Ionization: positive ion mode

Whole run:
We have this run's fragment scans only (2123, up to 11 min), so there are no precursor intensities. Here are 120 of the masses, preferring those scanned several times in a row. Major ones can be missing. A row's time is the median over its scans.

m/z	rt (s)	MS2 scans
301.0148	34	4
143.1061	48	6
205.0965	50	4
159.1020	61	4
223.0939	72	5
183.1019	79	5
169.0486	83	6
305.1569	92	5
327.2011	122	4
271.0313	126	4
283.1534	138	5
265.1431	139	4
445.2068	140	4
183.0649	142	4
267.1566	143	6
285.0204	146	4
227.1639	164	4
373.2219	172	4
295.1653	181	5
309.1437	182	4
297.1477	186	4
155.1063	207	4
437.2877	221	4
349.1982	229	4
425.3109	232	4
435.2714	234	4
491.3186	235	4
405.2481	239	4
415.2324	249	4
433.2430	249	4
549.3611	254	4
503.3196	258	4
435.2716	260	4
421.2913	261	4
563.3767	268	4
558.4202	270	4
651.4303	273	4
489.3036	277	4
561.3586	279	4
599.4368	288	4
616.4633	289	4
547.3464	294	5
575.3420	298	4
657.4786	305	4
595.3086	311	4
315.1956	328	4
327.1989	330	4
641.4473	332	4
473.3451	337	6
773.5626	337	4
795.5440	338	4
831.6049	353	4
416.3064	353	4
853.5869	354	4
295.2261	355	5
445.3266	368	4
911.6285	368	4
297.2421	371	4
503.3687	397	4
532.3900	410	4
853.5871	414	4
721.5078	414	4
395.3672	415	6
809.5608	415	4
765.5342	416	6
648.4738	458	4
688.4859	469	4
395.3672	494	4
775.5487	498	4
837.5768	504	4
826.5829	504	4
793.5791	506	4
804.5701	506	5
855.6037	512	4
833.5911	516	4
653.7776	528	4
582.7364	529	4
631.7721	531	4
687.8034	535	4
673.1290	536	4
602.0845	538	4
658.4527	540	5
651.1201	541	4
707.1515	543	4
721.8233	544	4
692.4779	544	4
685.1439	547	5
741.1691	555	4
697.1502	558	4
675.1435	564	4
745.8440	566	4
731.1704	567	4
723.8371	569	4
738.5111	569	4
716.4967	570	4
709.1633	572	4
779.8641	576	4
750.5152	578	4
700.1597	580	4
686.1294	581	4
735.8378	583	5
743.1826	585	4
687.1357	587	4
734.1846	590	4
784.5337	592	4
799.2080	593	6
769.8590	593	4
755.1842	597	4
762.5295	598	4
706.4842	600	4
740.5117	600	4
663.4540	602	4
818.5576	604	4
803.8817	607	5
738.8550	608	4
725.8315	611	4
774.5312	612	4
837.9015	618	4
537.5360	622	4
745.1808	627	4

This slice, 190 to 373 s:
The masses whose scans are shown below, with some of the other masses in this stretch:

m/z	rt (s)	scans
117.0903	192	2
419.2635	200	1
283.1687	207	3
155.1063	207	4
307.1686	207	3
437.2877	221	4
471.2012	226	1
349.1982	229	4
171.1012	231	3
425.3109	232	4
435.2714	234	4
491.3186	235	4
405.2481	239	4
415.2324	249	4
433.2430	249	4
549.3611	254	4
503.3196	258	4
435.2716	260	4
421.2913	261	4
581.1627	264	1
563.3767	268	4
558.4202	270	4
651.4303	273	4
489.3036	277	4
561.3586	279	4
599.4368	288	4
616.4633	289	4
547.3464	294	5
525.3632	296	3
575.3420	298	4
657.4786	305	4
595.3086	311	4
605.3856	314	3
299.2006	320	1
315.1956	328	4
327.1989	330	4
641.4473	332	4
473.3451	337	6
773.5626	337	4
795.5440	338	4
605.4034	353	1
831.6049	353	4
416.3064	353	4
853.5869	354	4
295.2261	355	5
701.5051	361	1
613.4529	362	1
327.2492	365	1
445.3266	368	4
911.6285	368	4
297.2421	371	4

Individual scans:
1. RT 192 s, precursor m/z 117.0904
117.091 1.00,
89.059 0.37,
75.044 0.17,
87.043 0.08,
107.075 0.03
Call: Ion C6H13O2+, likely [M+H]+ of C6H12O2; structure open.
Peak assignments:
  75.044 C3H7O2+
  87.043 C4H7O2+
  89.059 C4H9O2+
  117.091 C6H13O2+ precursor
Chance of each structure for C6H12O2 [M+H]+:
  0.20 hexanoate, CCCCCC(=O)O
  0.07 4-Methylvaleric acid, CC(C)CCC(=O)O
  0.04 2-Methylvaleric Acid, CCCC(C)C(=O)O
  0.03 2,2-dimethylbutyric acid, CCC(C)(C)C(=O)O
  0.03 2-ethylbutyric acid, CCC(CC)C(=O)O
  0.63 something else

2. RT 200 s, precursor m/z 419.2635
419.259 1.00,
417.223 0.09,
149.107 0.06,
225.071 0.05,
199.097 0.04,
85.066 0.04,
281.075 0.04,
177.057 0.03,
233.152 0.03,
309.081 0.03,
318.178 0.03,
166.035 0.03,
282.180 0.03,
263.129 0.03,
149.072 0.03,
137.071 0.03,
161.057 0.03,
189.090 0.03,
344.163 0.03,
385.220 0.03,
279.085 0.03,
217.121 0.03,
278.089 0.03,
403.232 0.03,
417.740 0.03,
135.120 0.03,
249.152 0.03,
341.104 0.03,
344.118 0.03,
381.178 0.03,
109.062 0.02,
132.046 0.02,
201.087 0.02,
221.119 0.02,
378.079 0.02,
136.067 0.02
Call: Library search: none. No formula scored well. Fragments with one fitting formula: 149.107 C9H13N2+, 137.071 C7H9N2O+.

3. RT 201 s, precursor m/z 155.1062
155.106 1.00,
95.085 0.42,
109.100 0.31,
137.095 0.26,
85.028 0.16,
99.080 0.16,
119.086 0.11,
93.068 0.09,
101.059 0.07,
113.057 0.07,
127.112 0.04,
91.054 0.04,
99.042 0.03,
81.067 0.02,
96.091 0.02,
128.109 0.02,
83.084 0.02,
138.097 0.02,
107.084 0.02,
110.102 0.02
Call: Ion C9H15O2+, likely [M+H]+ of C9H14O2; structure open.
Peak assignments:
  85.028 C4H5O2+
  91.054 C7H7+
  95.085 C7H11+
  99.080 C6H11O+
  101.059 C5H9O2+
  109.100 C8H13+
  119.086 C9H11+
  127.112 C8H15O+
  137.095 C9H13O+
  155.106 C9H15O2+ precursor
Chance of each structure for C9H14O2 [M+H]+:
  0.14 5-pent-1-enyloxolan-2-one, CCCC=CC1CCC(=O)O1
  0.04 5-(3-methylbut-1-enyl)oxolan-2-one, CC(C)C=CC1CCC(=O)O1
  0.82 something else

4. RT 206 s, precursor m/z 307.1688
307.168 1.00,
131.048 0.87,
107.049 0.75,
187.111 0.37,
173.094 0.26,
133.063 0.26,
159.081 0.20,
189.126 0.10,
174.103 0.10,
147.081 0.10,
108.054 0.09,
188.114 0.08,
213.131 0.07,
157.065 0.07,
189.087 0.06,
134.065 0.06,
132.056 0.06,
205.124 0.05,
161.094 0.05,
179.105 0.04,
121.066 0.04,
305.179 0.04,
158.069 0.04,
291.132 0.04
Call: Ion formula C21H23O2+; adduct and structure open.
Peak assignments:
  107.049 C7H7O+
  131.048 C9H7O+
  147.081 C10H11O+
  157.065 C11H9O+
  159.081 C11H11O+
  174.103 C12H14O+•
  179.105 C11H15O2+
  187.111 C13H15O+
  189.126 C13H17O+
  307.168 C21H23O2+ precursor

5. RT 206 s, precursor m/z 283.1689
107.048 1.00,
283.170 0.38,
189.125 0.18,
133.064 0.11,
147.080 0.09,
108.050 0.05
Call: Ion formula C19H23O2+; adduct and structure open.
Peak assignments:
  107.048 C7H7O+
  133.064 C9H9O+
  147.080 C10H11O+
  283.170 C19H23O2+ precursor
Chance of each structure for C19H24O3 [M+H-H2O]+:
  0.10 Centrolobol, Oc1ccc(CCCCC(O)CCc2ccc(O)cc2)cc1
  0.90 something else

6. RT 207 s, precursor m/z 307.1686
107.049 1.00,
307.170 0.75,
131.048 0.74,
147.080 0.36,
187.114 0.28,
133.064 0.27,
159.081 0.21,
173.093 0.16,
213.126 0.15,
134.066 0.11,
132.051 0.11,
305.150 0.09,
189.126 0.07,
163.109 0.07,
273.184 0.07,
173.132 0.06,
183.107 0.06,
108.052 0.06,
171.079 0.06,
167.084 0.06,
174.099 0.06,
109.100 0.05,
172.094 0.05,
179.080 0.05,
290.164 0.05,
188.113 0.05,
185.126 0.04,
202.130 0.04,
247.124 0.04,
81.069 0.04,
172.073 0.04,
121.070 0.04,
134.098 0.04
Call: Ion formula C21H23O2+; adduct and structure open. Possibly formed in the source.
Peak assignments:
  81.069 C6H9+
  107.049 C7H7O+
  109.100 C8H13+
  131.048 C9H7O+
  133.064 C9H9O+
  147.080 C10H11O+
  159.081 C11H11O+
  171.079 C12H11O+
  173.132 C13H17+
  189.126 C13H17O+
  213.126 C15H17O+
  307.170 C21H23O2+ precursor

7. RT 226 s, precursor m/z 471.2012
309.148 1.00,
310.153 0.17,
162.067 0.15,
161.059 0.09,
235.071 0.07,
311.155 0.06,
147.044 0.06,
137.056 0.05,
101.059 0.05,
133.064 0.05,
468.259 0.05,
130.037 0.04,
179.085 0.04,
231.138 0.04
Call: Ion formula C26H31O8+; adduct and structure open.
Peak assignments:
  101.059 C5H9O2+
  133.064 C9H9O+
  147.044 C9H7O2+
  161.059 C10H9O2+
  162.067 C10H10O2+•
  179.085 C14H11+
  231.138 C15H19O2+
  309.148 C20H21O3+

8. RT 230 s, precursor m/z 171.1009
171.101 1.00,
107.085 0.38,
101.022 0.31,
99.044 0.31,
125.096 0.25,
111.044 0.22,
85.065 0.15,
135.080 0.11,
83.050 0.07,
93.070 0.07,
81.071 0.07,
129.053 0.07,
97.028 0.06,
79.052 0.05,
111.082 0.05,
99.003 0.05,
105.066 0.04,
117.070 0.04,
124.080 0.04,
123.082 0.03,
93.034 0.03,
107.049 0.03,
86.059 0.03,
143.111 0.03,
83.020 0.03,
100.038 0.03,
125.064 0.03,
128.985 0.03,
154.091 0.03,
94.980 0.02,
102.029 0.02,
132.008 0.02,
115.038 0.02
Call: Ion C9H15O3+, likely [M+H]+ of C9H14O3; structure open.
Peak assignments:
  85.065 C5H9O+
  93.070 C7H9+
  97.028 C5H5O2+
  99.044 C5H7O2+
  107.049 C7H7O+
  107.085 C8H11+
  111.044 C6H7O2+
  115.038 C5H7O3+
  117.070 C9H9+
  125.096 C8H13O+
  129.053 C6H9O3+
  135.080 C9H11O+
  171.101 C9H15O3+ precursor

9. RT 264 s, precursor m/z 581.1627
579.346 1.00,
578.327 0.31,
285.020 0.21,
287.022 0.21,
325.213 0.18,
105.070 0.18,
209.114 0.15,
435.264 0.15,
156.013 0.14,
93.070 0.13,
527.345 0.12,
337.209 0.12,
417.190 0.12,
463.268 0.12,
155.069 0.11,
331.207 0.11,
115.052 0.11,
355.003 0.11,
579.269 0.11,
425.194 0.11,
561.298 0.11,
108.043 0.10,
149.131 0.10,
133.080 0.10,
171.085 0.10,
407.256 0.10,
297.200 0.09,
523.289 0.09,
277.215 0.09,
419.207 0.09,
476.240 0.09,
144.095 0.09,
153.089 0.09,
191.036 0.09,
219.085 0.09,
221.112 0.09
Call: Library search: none. No formula scored well. Fragments with one fitting formula: 105.070 C8H9+, 93.070 C7H9+.

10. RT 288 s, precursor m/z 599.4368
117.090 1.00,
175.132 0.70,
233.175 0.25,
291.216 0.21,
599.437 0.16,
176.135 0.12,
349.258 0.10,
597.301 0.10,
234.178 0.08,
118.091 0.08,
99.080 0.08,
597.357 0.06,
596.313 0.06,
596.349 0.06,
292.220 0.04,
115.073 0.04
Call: [M+H]+ of C30H62O11: PPG (10), CC(O)COC(C)COC(C)COC(C)COC(C)COC(C)COC(C)COC(C)COC(C)COC(C)CO, or an isomer much like it.
Peak assignments:
  99.080 C6H11O+
  117.090 C6H13O2+
  175.132 C9H19O3+
  291.216 C15H31O5+
  349.258 C18H37O6+
  599.437 C30H63O11+ precursor
Chance of each structure for C30H62O11 [M+H]+:
  0.43 PPG (10), CC(O)COC(C)COC(C)COC(C)COC(C)COC(C)COC(C)COC(C)COC(C)COC(C)CO
  0.13 CC(O)COC(C)COC(C)COC(C)COC(C)COCC(C)OCC(C)OCC(C)OCC(C)OCC(C)O
  0.44 something else

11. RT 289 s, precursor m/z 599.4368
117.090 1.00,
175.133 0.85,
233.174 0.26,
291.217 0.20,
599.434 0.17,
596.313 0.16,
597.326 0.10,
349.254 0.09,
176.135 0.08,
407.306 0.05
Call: [M+H]+ of C30H62O11: PPG (10), CC(O)COC(C)COC(C)COC(C)COC(C)COC(C)COC(C)COC(C)COC(C)COC(C)CO, or an isomer much like it.
Peak assignments:
  117.090 C6H13O2+
  175.133 C9H19O3+
  233.174 C12H25O4+
  599.434 C30H63O11+ precursor
Chance of each structure for C30H62O11 [M+H]+:
  0.44 PPG (10), CC(O)COC(C)COC(C)COC(C)COC(C)COC(C)COC(C)COC(C)COC(C)COC(C)CO
  0.13 CC(O)COC(C)COC(C)COC(C)COC(C)COCC(C)OCC(C)OCC(C)OCC(C)OCC(C)O
  0.43 something else

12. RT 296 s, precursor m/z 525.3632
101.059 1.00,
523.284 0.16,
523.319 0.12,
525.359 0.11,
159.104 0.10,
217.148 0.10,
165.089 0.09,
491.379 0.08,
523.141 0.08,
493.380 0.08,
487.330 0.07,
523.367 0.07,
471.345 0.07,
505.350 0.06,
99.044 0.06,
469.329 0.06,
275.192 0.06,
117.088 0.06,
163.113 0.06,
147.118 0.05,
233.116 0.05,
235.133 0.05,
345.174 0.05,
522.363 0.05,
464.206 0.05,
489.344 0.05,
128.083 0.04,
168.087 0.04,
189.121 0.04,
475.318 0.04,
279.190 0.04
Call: Ion formula C26H53O10+; adduct and structure open.
Peak assignments:
  99.044 C5H7O2+
  101.059 C5H9O2+
  233.116 C14H17O3+
  345.174 C13H29O10+
  525.359 C26H53O10+ precursor

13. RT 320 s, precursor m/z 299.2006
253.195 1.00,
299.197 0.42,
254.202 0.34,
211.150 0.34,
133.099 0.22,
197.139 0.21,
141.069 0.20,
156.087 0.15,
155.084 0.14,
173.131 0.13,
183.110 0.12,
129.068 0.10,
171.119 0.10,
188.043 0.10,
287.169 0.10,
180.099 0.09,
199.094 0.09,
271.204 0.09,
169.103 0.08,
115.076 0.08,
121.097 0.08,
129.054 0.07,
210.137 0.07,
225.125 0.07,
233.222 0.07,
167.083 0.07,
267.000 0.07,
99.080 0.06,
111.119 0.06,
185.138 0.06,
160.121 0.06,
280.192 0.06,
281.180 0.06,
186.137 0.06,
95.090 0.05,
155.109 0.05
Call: Ion formula C20H27O2+; adduct and structure open.
Peak assignments:
  99.080 C6H11O+
  115.076 C6H11O2+
  141.069 C11H9+
  253.195 C19H25+
  254.202 C19H26+•
  271.204 C19H27O+
  299.197 C20H27O2+ precursor
Chance of each structure:
  0.19 CC(C)c1ccc2c(c1)C(O)CC1C(C)(C(=O)O)CCCC21C as [M+H-H2O]+
  0.04 CC(C)c1ccc2c(c1)CCC1C(C)(C(=O)O)CCC(O)C21C as [M+H-H2O]+
  0.04 CC(C)c1ccc2c(c1)CC1OC(=O)C3(C)CCCC2(C)C13 as [M+H]+
  0.73 something else

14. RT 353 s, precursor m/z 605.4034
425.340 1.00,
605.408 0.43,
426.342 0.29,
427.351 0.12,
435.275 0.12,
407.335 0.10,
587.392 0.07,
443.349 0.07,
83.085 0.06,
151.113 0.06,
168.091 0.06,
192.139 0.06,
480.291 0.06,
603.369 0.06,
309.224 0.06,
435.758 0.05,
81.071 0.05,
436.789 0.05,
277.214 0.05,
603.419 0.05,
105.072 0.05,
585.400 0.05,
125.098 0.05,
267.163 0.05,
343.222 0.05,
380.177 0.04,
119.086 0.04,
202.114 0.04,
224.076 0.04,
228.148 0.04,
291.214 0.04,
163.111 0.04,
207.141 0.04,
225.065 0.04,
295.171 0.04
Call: Ion formula C35H57O8+; adduct and structure open.
Peak assignments:
  83.085 C6H11+
  119.086 C9H11+
  163.111 C11H15O+
  277.214 C18H29O2+
  291.214 C15H31O5+
  407.335 C22H47O6+
  425.340 C29H45O2+
  443.349 C29H47O3+
  587.392 C35H55O7+
  605.408 C35H57O8+ precursor

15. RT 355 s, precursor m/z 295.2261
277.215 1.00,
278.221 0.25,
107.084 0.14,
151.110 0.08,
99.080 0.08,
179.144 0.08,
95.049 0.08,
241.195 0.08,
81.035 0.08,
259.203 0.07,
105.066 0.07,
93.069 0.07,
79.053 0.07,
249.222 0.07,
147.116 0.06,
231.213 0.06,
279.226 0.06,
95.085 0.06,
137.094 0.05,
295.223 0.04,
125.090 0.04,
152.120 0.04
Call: Ion formula C18H31O3+; adduct and structure open.
Peak assignments:
  79.053 C6H7+
  93.069 C7H9+
  95.049 C6H7O+
  95.085 C7H11+
  99.080 C6H11O+
  107.084 C8H11+
  147.116 C11H15+
  151.110 C10H15O+
  241.195 C18H25+
  277.215 C18H29O2+
  295.223 C18H31O3+ precursor

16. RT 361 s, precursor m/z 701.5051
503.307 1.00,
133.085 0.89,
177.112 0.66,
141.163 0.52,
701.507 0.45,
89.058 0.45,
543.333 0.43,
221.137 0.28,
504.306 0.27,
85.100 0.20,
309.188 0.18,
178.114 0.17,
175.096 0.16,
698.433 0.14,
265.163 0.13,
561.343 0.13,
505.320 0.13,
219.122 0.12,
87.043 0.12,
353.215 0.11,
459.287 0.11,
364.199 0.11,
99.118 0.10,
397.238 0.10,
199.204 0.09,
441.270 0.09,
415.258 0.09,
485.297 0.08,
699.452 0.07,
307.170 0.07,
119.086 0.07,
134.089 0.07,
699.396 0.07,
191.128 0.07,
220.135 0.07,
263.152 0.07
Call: Ion C35H73O13+, likely [M+H]+ of C35H72O13; structure open.
Peak assignments:
  87.043 C4H7O2+
  119.086 C9H11+
  133.085 C6H13O3+
  141.163 C10H21+
  175.096 C8H15O4+
  177.112 C8H17O4+
  191.128 C9H19O4+
  199.204 C13H27O+
  219.122 C10H19O5+
  221.137 C10H21O5+
  265.163 C12H25O6+
  353.215 C16H33O8+
  441.270 C20H41O10+
  503.307 C22H47O12+
  701.507 C35H73O13+ precursor

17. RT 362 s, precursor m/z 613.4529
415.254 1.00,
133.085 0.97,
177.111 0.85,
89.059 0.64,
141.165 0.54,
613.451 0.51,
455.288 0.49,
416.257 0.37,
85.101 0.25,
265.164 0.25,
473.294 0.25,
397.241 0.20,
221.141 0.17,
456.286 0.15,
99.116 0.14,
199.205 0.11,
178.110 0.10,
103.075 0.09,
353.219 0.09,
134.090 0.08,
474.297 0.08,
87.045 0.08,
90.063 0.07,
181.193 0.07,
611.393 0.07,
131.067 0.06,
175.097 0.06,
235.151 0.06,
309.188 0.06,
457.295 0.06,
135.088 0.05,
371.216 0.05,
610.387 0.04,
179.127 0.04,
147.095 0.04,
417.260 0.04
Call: Ion C31H65O11+, likely [M+H]+ of C31H64O11; structure open. Class: Organooxygen compounds.
Peak assignments:
  85.101 C6H13+
  89.059 C4H9O2+
  99.116 C7H15+
  103.075 C5H11O2+
  133.085 C6H13O3+
  179.127 C8H19O4+
  199.205 C13H27O+
  265.164 C12H25O6+
  309.188 C14H29O7+
  397.241 C18H37O9+
  415.254 C18H39O10+
  473.294 C21H45O11+
  613.451 C31H65O11+ precursor

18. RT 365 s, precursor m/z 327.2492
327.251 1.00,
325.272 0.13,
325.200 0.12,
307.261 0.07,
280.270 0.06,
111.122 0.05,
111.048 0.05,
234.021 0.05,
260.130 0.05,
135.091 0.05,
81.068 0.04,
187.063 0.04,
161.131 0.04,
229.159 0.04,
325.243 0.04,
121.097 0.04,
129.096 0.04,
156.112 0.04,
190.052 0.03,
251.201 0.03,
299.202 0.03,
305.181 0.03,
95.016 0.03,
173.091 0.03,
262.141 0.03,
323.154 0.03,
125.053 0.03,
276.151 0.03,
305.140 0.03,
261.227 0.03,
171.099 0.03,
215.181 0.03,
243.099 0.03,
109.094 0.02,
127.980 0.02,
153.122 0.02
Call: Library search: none. No formula scored well. Fragments with one fitting formula: 156.112 C7H14N3O+, 135.091 C8H11N2+, 121.097 C4H13N2O2+.

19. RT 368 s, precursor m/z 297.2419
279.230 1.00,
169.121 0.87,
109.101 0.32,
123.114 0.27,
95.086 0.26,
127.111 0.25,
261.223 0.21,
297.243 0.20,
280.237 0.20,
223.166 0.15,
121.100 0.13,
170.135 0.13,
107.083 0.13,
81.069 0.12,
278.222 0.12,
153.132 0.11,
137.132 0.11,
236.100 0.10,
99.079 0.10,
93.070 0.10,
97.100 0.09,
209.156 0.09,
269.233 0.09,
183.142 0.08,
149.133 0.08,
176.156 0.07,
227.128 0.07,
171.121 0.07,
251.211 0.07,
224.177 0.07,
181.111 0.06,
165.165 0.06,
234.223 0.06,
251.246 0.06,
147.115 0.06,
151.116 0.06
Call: Ion formula C18H33O3+; adduct and structure open.
Peak assignments:
  81.069 C6H9+
  93.070 C7H9+
  95.086 C7H11+
  97.100 C7H13+
  99.079 C6H11O+
  109.101 C8H13+
  121.100 C9H13+
  127.111 C8H15O+
  137.132 C10H17+
  149.133 C11H17+
  278.222 C18H30O2+•
  279.230 C18H31O2+
  297.243 C18H33O3+ precursor

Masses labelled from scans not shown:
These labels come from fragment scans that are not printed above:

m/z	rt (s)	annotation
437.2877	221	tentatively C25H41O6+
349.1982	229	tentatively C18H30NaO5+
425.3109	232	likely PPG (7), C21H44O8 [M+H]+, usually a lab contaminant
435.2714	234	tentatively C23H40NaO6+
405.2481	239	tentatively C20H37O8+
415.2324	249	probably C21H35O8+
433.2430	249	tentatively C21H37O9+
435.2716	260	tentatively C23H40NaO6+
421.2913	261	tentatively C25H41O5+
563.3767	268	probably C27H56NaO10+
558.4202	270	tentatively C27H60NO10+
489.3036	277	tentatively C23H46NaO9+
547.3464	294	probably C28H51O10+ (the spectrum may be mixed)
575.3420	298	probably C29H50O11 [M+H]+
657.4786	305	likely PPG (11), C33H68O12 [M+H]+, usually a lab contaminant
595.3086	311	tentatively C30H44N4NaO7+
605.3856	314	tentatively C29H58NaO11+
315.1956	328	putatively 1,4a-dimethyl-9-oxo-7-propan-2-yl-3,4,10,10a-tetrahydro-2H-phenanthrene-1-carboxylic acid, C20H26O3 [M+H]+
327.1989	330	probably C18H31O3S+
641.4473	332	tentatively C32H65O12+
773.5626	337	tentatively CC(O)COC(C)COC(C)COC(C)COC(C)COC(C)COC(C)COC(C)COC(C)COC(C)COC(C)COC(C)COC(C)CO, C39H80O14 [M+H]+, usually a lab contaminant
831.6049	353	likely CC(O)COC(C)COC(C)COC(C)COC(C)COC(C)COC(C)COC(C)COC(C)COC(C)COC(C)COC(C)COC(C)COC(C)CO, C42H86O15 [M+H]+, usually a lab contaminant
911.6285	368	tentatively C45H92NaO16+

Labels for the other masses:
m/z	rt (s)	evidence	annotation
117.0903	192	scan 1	probably C6H12O2 [M+H]+
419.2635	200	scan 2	no label
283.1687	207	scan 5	C19H23O2+
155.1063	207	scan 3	probably C9H14O2 [M+H]+
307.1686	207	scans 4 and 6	C21H23O2+
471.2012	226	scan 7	C26H31O8+
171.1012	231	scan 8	probably C9H14O3 [M+H]+
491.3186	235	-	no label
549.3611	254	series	probably an ethoxylated polymer, one of a series with steps of C2H4O
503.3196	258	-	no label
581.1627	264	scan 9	no label
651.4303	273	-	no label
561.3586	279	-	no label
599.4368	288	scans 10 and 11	PPG (10) or an isomer, C30H62O11 [M+H]+, usually a lab contaminant
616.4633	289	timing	probably [M+NH4]+ of the molecule that gives 599.4368 (PPG (10) or an isomer), usually a lab contaminant
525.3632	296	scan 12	C26H53O10+
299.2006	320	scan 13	C20H27O2+
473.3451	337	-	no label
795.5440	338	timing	probably [M+Na]+ of the molecule that gives 773.5626 (C39H80O14), usually a lab contaminant
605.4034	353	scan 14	C35H57O8+
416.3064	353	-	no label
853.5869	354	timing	probably [M+Na]+ of the molecule that gives 831.6049 (C42H86O15), usually a lab contaminant
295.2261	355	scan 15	C18H31O3+
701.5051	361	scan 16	probably C35H72O13 [M+H]+
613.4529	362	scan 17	probably C31H64O11 [M+H]+
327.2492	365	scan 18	no label
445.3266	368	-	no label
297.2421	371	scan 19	C18H33O3+

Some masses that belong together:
- At 288 s, 2 masses probably come from one molecule, PPG (10) or an isomer (C30H62O11), usually a lab contaminant: 599.4368 [M+H]+ and 616.4633 [M+NH4]+.
- At 337 s, 2 masses probably come from one molecule, tentatively CC(O)COC(C)COC(C)COC(C)COC(C)COC(C)COC(C)COC(C)COC(C)COC(C)COC(C)COC(C)COC(C)CO (C39H80O14), usually a lab contaminant: 773.5626 [M+H]+ and 795.5440 [M+Na]+.
- At 353 s, 2 masses probably come from one molecule, likely CC(O)COC(C)COC(C)COC(C)COC(C)COC(C)COC(C)COC(C)COC(C)COC(C)COC(C)COC(C)COC(C)COC(C)CO (C42H86O15), usually a lab contaminant: 831.6049 [M+H]+ and 853.5869 [M+Na]+.